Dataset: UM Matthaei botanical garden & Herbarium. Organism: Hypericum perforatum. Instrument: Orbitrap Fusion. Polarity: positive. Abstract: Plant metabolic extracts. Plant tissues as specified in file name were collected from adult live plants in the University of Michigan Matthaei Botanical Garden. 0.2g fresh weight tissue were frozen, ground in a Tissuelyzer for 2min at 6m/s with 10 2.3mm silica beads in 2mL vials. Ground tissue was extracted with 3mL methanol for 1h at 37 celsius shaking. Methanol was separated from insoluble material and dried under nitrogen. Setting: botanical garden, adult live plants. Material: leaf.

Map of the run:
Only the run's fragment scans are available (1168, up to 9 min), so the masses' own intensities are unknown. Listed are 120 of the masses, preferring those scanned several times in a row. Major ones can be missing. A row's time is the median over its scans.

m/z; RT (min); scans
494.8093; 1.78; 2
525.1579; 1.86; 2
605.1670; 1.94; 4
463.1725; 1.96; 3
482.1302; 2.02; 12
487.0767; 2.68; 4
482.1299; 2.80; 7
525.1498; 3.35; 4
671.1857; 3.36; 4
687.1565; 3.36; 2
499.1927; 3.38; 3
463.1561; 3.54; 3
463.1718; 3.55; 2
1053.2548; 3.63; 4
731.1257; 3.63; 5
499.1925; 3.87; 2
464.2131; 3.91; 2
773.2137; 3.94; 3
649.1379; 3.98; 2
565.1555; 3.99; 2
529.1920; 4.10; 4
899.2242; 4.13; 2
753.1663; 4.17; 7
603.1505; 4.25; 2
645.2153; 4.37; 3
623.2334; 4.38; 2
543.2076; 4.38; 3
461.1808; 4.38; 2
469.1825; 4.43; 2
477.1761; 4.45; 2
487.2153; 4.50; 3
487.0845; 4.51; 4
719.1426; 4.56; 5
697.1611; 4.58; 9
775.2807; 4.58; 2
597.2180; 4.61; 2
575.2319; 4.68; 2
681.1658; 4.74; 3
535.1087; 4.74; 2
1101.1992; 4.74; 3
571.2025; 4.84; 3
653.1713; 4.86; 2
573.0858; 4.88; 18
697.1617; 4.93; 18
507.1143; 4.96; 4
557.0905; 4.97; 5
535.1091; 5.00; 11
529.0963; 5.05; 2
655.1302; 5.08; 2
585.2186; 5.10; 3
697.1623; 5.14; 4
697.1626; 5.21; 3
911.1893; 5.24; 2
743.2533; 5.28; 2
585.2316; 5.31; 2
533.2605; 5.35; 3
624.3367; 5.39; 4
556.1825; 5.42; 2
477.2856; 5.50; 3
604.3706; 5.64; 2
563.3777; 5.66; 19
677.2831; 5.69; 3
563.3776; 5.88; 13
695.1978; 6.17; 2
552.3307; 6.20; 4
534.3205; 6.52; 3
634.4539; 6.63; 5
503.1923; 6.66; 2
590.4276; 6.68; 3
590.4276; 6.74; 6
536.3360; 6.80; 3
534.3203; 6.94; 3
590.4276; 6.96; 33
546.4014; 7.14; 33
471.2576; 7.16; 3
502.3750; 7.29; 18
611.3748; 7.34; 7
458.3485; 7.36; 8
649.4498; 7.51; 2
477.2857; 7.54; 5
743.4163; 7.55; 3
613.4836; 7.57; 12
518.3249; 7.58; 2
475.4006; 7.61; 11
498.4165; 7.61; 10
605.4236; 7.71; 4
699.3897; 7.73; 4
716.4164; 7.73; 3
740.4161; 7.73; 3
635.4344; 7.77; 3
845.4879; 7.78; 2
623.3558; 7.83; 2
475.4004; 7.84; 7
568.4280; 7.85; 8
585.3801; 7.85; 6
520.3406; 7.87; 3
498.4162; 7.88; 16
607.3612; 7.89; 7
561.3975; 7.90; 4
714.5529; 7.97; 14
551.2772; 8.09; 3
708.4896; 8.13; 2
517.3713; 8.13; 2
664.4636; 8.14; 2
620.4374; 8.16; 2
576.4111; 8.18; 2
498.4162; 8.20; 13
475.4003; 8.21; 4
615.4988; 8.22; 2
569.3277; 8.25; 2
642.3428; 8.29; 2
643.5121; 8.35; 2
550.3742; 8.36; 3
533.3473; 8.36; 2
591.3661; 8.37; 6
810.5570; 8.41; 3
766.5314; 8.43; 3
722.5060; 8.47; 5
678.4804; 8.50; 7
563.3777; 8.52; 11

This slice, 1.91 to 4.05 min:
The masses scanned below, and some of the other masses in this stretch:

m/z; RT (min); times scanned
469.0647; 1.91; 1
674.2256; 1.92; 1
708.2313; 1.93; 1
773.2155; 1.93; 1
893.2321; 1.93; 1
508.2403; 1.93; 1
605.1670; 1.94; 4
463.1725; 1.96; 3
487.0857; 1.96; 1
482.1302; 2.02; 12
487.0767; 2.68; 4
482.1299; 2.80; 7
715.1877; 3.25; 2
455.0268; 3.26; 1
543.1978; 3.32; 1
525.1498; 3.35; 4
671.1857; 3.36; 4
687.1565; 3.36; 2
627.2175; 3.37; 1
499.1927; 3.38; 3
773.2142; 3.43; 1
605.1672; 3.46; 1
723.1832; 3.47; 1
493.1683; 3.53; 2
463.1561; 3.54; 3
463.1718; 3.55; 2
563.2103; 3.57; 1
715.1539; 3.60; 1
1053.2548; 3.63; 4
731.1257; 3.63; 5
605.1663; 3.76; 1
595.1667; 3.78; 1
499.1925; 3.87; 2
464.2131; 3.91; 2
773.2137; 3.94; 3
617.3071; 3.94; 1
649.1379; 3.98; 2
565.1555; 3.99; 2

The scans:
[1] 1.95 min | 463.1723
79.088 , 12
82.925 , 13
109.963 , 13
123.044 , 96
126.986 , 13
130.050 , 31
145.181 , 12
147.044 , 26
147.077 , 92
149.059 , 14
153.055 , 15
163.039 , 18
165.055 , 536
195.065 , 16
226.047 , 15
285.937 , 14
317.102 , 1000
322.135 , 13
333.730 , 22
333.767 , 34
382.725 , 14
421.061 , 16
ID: Small ions: 147.077 C5H11N2O3+. Ranked ion formulas (unconfirmed): C23H23N6O5+ 0.12. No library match.

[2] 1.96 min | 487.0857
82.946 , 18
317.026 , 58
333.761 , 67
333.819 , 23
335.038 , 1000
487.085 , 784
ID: C21H20NaO12+; most likely C21H20O12 as [M+Na]+. No structure assigned. Confidence 0.92. Class: Flavonoids. This ion alone may not settle the call.
Assigned peaks:
  487.085 C21H20NaO12+ (precursor)
  335.038 C13H12NaO9+

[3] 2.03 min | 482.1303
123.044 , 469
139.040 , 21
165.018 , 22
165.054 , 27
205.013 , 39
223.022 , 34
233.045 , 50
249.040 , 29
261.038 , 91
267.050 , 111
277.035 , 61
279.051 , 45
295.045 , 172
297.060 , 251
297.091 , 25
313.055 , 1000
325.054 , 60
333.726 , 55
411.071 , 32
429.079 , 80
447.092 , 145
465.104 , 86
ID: Appears at about the same time as scan 2, and together they fit one molecule, C21H20O12, as [M+Na]+ there and [M+NH4]+ here. That would make the ion C21H24NO12+.

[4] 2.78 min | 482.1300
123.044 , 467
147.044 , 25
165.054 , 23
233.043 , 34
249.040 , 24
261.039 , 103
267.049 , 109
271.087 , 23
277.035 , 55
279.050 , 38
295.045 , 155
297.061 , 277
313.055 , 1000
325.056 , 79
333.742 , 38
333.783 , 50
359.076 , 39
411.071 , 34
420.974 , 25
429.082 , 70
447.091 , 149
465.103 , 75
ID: C21H24NO12+; most likely C21H20O12 as [M+NH4]+. No structure assigned.

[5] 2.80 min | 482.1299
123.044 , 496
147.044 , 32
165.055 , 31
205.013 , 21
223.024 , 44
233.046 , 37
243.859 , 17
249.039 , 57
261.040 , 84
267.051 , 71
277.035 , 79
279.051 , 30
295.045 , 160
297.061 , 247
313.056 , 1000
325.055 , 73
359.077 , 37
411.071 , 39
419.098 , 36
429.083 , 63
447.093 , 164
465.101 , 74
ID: C21H24NO12+; most likely C21H20O12 as [M+NH4]+. No structure assigned. Confidence 0.99. Class: Flavonoids.
Assigned peaks:
  447.093 C21H19O11+
  429.083 C21H17O10+
  313.056 C13H13O9+
  297.061 C13H13O8+
  277.035 C13H9O7+
  267.051 C12H11O7+
  261.040 C13H9O6+
  123.044 C7H7O2+

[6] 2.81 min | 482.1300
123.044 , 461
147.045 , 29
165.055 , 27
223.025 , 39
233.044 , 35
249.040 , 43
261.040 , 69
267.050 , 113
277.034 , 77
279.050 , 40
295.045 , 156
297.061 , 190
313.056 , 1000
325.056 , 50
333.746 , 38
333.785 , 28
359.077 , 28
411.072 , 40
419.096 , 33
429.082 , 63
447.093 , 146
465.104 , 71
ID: C21H24NO12+; most likely C21H20O12 as [M+NH4]+. No structure assigned. Confidence 0.99. Class: Flavonoids.
Assigned peaks:
  465.104 C21H21O12+
  447.093 C21H19O11+
  429.082 C21H17O10+
  411.072 C21H15O9+
  325.056 C14H13O9+
  313.056 C13H13O9+
  297.061 C13H13O8+
  279.050 C13H11O7+
  267.050 C12H11O7+
  261.040 C13H9O6+
  249.040 C12H9O6+
  123.044 C7H7O2+

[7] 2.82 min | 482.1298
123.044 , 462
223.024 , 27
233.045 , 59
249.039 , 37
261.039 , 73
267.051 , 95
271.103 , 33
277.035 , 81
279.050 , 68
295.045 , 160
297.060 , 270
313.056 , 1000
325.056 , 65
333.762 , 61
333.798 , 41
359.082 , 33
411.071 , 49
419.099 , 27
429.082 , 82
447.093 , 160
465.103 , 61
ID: C21H24NO12+; most likely C21H20O12 as [M+NH4]+. No structure assigned. Confidence 0.99. Class: Flavonoids.
Assigned peaks:
  465.103 C21H21O12+
  447.093 C21H19O11+
  429.082 C21H17O10+
  325.056 C14H13O9+
  313.056 C13H13O9+
  277.035 C13H9O7+
  267.051 C12H11O7+
  233.045 C12H9O5+
  123.044 C7H7O2+

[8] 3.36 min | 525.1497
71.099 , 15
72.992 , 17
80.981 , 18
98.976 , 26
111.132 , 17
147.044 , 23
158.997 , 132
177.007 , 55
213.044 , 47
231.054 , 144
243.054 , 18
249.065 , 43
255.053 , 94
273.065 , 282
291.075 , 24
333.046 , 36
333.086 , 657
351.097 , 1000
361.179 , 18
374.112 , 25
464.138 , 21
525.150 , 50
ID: Tentative composition C26H25N2O10+. A better scan would help confirm this. Confidence 0.65.
Assigned peaks:
  525.150 C26H25N2O10+ (precursor)
  351.097 C16H17NO8+•
  333.086 C16H15NO7+•
  273.065 C14H11NO5+•
  231.054 C12H9NO4+•

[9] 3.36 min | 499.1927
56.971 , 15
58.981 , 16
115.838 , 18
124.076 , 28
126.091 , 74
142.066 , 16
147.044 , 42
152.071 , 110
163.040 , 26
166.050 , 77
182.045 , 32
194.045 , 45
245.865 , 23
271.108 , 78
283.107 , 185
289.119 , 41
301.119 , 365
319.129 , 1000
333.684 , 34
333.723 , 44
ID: C22H31N2O11+; most likely C22H30N2O11 as [M+H]+. No structure assigned. Confidence 0.86.
Assigned peaks:
  319.129 C16H19N2O5+
  301.119 C16H17N2O4+
  289.119 C15H17N2O4+
  283.107 C13H17NO6+•
  194.045 C9H8NO4+
  166.050 C8H8NO3+
  152.071 C8H10NO2+
  126.091 C7H12NO+

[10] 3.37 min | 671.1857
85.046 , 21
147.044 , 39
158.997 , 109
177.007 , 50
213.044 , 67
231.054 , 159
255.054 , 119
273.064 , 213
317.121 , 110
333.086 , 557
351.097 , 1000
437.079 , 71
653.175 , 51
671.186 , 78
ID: Ranked ion formulas (unconfirmed): C26H39O18S+ 0.14. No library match.

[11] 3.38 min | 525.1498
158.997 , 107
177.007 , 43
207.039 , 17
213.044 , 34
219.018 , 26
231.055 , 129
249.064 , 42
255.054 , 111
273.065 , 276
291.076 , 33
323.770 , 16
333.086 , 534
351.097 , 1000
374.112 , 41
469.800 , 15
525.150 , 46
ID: Tentative composition C26H25N2O10+. A better scan would help confirm this. Confidence 0.57.
Assigned peaks:
  525.150 C26H25N2O10+ (precursor)
  351.097 C16H17NO8+•
  333.086 C16H15NO7+•
  273.065 C14H11NO5+•
  255.054 C14H9NO4+•
  231.055 C12H9NO4+•

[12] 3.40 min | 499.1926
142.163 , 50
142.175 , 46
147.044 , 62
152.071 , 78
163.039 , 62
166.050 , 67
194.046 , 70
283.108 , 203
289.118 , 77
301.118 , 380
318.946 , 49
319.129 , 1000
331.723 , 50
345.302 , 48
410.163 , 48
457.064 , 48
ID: C22H31N2O11+; most likely C22H30N2O11 as [M+H]+. No structure assigned. Confidence 0.84.
Assigned peaks:
  319.129 C16H19N2O5+
  301.118 C16H17N2O4+
  194.046 C9H8NO4+
  166.050 C8H8NO3+
  163.039 C9H7O3+
  152.071 C8H10NO2+
  147.044 C9H7O2+

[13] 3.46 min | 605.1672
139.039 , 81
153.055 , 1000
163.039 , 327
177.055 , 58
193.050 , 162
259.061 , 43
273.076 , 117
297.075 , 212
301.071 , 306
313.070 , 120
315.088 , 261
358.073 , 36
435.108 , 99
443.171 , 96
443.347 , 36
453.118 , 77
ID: C32H29O12+; most likely C32H28O12 as [M+H]+. No structure assigned. Confidence 0.88. Class: Flavonoids.
Assigned peaks:
  453.118 C24H21O9+
  315.088 C17H15O6+
  259.061 C14H11O5+
  193.050 C10H9O4+
  177.055 C10H9O3+
  163.039 C9H7O3+
  153.055 C8H9O3+
  139.039 C7H7O3+

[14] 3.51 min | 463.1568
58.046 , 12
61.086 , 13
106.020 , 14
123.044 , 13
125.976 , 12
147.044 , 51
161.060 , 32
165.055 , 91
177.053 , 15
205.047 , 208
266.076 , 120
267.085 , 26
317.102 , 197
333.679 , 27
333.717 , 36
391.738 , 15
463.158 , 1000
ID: Ion formula C21H28NaO10+; adduct and structure open. Confidence 0.96.
Assigned peaks:
  463.158 C21H28NaO10+ (precursor)
  317.102 C15H18NaO6+
  267.085 C11H16NaO6+
  266.076 C11H15NaO6+•
  177.053 C8H10NaO3+
  165.055 C9H9O3+
  161.060 C10H9O2+
  123.044 C7H7O2+

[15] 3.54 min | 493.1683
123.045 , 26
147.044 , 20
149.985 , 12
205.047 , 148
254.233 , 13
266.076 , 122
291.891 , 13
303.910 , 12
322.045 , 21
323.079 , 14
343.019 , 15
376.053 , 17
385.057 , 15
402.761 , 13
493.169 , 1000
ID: C22H30NaO11+; most likely C22H30O11 as [M+Na]+. No structure assigned. A better scan would help confirm this. Confidence 0.91.
Assigned peaks:
  493.169 C22H30NaO11+ (precursor)
  266.076 C11H15NaO6+•
  205.047 C9H10NaO4+
  123.045 C7H7O2+
Structure candidates for C22H30O11 [M+Na]+, most likely first:
  COc1cc(C(O)C(CO)Oc2c(OC)cc(C(O)C(O)CO)cc2OC)cc(OC)c1O (in silico), p=16%
  none of these, p=84%

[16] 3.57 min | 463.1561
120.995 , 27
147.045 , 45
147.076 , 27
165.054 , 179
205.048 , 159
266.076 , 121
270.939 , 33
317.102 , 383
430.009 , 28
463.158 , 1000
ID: [M+Na]+ of C21H28O10, probably COc1cc(C(O)C(CO)Oc2c(OC)cc(C(O)C(O)CO)cc2OC)ccc1O. Confidence 0.70.
Assigned peaks:
  463.158 C21H28NaO10+ (precursor)
  205.048 C9H10NaO4+
  147.045 C9H7O2+
Structure candidates for C21H28O10 [M+Na]+, most likely first:
  COc1cc(C(O)C(CO)Oc2c(OC)cc(C(O)C(O)CO)cc2OC)ccc1O, p=70%
  none of these, p=30%

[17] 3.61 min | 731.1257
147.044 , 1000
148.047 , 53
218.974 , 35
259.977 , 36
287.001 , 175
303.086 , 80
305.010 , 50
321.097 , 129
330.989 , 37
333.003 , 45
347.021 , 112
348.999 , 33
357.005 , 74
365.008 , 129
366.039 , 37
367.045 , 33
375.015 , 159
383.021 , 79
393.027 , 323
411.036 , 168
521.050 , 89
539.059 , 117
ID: No formula scored well. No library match.

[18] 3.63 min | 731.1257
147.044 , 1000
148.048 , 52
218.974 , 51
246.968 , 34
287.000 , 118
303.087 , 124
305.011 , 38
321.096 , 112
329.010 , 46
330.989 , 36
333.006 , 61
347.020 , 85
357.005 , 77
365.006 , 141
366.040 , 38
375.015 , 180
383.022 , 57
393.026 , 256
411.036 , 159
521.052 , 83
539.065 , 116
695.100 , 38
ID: No formula scored well. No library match.

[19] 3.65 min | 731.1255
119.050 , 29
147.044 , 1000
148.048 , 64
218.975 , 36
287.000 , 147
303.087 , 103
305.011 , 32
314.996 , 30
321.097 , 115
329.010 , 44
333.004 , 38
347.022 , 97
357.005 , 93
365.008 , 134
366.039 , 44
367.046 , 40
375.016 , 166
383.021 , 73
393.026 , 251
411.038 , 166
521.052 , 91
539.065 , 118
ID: No formula scored well. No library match.

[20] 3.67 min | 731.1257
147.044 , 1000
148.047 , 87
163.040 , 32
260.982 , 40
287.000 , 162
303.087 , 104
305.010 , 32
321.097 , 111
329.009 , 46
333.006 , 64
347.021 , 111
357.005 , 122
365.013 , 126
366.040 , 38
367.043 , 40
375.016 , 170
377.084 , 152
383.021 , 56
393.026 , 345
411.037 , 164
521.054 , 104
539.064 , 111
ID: No formula scored well. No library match.

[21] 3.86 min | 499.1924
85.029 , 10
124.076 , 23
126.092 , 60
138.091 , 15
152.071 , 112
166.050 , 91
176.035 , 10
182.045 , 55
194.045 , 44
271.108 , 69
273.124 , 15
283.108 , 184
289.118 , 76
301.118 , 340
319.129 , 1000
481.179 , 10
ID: C22H31N2O11+; most likely C22H30N2O11 as [M+H]+. No structure assigned. Confidence 0.86.
Assigned peaks:
  319.129 C16H19N2O5+
  301.118 C16H17N2O4+
  271.108 C15H15N2O3+
  194.045 C9H8NO4+
  182.045 C8H8NO4+
  166.050 C8H8NO3+
  152.071 C8H10NO2+
  126.092 C7H12NO+

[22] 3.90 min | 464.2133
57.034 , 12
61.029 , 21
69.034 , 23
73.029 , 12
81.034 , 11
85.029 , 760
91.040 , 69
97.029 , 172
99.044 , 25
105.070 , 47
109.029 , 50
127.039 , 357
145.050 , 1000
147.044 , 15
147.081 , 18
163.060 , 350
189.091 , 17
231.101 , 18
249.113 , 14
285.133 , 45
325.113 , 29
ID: C20H34NO11+; most likely C20H30O11 as [M+NH4]+. No structure assigned. Confidence 1.00. Class: Organooxygen compounds.
Assigned peaks:
  163.060 C6H11O5+
  145.050 C6H9O4+
  127.039 C6H7O3+
  109.029 C6H5O2+
  105.070 C8H9+
  97.029 C5H5O2+
  91.040 C3H7O3+
  85.029 C4H5O2+
Structure candidates for C20H30O11 [M+NH4]+, most likely first:
  OCC1OC(OCC2OC(OCCc3ccccc3)C(O)C(O)C2O)C(O)C(O)C1O, p=13%
  Phenethyl sophoroside, OCC1OC(OC2C(OCCc3ccccc3)OC(CO)C(O)C2O)C(O)C(O)C1O, p=7%
  none of these, p=80%

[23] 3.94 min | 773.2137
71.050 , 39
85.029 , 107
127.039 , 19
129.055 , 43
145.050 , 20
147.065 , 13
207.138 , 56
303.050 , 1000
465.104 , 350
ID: C33H41O21+; most likely C33H40O21 as [M+H]+. No structure assigned. Confidence 1.00. Class: Flavonoids.
Assigned peaks:
  465.104 C21H21O12+
  303.050 C15H11O7+
  207.138 C13H19O2+
  129.055 C6H9O3+
  85.029 C4H5O2+
Structure candidates for C33H40O21 [M+H]+, most likely first:
  CC1OC(OC2C(Oc3c(-c4ccc(O)c(O)c4)oc4cc(OC5OC(CO)C(O)C(O)C5O)cc(O)c4c3=O)OC(CO)C(O)C2O)C(O)C(O)C1O, p=8%
  CC1OC(OCC2OC(Oc3c(-c4ccc(O)cc4)oc4cc(O)c(OC5OC(CO)C(O)C(O)C5O)c(O)c4c3=O)C(O)C(O)C2O)C(O)C(O)C1O, p=4%
  CC1OC(OCC2OC(Oc3cc(O)c4c(=O)c(OC5OC(CO)C(O)C(O)C5O)c(-c5ccc(O)c(O)c5)oc4c3)C(O)C(O)C2O)C(O)C(O)C1O, p=3%
  none of these, p=85%

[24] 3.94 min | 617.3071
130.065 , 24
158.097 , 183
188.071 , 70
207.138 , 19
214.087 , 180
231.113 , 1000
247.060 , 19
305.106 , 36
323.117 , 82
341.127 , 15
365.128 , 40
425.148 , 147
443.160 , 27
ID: Small ions: 158.097 C11H12N+. Ranked ion formulas (unconfirmed): C32H45N2O10+ 0.24. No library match.

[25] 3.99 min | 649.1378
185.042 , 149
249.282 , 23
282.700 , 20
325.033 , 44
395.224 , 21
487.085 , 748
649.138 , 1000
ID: Ion formula C27H30NaO17+; adduct and structure open.

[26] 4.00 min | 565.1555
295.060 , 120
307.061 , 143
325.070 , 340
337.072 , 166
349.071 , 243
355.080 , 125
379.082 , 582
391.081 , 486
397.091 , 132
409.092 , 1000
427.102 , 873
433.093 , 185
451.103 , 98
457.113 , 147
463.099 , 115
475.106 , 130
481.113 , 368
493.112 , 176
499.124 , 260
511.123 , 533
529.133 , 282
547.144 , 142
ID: Ion formula C26H29O14+; adduct and structure open. A better scan would help confirm this.

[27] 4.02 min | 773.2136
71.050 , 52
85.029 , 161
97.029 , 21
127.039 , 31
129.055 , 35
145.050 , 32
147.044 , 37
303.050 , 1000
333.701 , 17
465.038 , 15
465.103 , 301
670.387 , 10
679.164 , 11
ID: C33H41O21+; most likely C33H40O21 as [M+H]+. No structure assigned. Confidence 1.00. Class: Flavonoids.
Assigned peaks:
  303.050 C15H11O7+
  85.029 C4H5O2+
  71.050 C4H7O+
Structure candidates for C33H40O21 [M+H]+, most likely first:
  CC1OC(OC2C(Oc3c(-c4ccc(O)c(O)c4)oc4cc(OC5OC(CO)C(O)C(O)C5O)cc(O)c4c3=O)OC(CO)C(O)C2O)C(O)C(O)C1O, p=8%
  CC1OC(OCC2OC(Oc3c(-c4ccc(O)cc4)oc4cc(O)c(OC5OC(CO)C(O)C(O)C5O)c(O)c4c3=O)C(O)C(O)C2O)C(O)C(O)C1O, p=4%
  CC1OC(OCC2OC(Oc3cc(O)c4c(=O)c(OC5OC(CO)C(O)C(O)C5O)c(-c5ccc(O)c(O)c5)oc4c3)C(O)C(O)C2O)C(O)C(O)C1O, p=3%
  none of these, p=85%

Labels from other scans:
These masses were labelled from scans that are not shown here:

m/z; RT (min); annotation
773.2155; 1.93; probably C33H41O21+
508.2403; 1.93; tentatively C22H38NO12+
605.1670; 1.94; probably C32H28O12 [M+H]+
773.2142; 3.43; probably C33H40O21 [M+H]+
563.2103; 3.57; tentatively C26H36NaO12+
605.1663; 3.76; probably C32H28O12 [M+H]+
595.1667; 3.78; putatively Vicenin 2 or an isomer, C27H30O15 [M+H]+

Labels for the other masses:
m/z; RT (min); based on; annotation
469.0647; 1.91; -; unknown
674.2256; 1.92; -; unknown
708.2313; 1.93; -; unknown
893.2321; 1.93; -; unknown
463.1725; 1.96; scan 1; unknown
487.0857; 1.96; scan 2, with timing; probably [M+Na]+ of the molecule that gives 482.1302 (C21H20O12)
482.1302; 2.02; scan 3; probably C21H20O12 [M+NH4]+
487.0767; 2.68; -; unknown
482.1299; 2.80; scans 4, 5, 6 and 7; probably C21H20O12 [M+NH4]+
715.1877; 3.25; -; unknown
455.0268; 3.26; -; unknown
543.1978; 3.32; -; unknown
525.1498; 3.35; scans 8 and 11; tentatively C26H25N2O10+
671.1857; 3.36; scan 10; unknown
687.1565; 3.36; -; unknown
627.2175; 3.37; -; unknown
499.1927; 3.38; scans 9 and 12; probably C22H30N2O11 [M+H]+
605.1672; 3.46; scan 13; probably C32H28O12 [M+H]+
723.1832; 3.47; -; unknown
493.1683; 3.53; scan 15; probably C22H30O11 [M+Na]+
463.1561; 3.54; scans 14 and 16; likely COc1cc(C(O)C(CO)Oc2c(OC)cc(C(O)C(O)CO)cc2OC)ccc1O, C21H28O10 [M+Na]+
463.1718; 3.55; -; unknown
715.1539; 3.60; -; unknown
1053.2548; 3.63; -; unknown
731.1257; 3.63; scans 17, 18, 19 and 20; unknown
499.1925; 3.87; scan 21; probably C22H30N2O11 [M+H]+
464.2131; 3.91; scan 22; probably C20H30O11 [M+NH4]+
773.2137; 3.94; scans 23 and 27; probably C33H40O21 [M+H]+
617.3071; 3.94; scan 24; unknown
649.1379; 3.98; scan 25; probably C27H30NaO17+
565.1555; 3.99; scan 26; probably C26H29O14+

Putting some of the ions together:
- At 2.02 min, 2 masses probably come from one molecule, C21H20O12: 482.1302 [M+NH4]+ and 487.0857 [M+Na]+.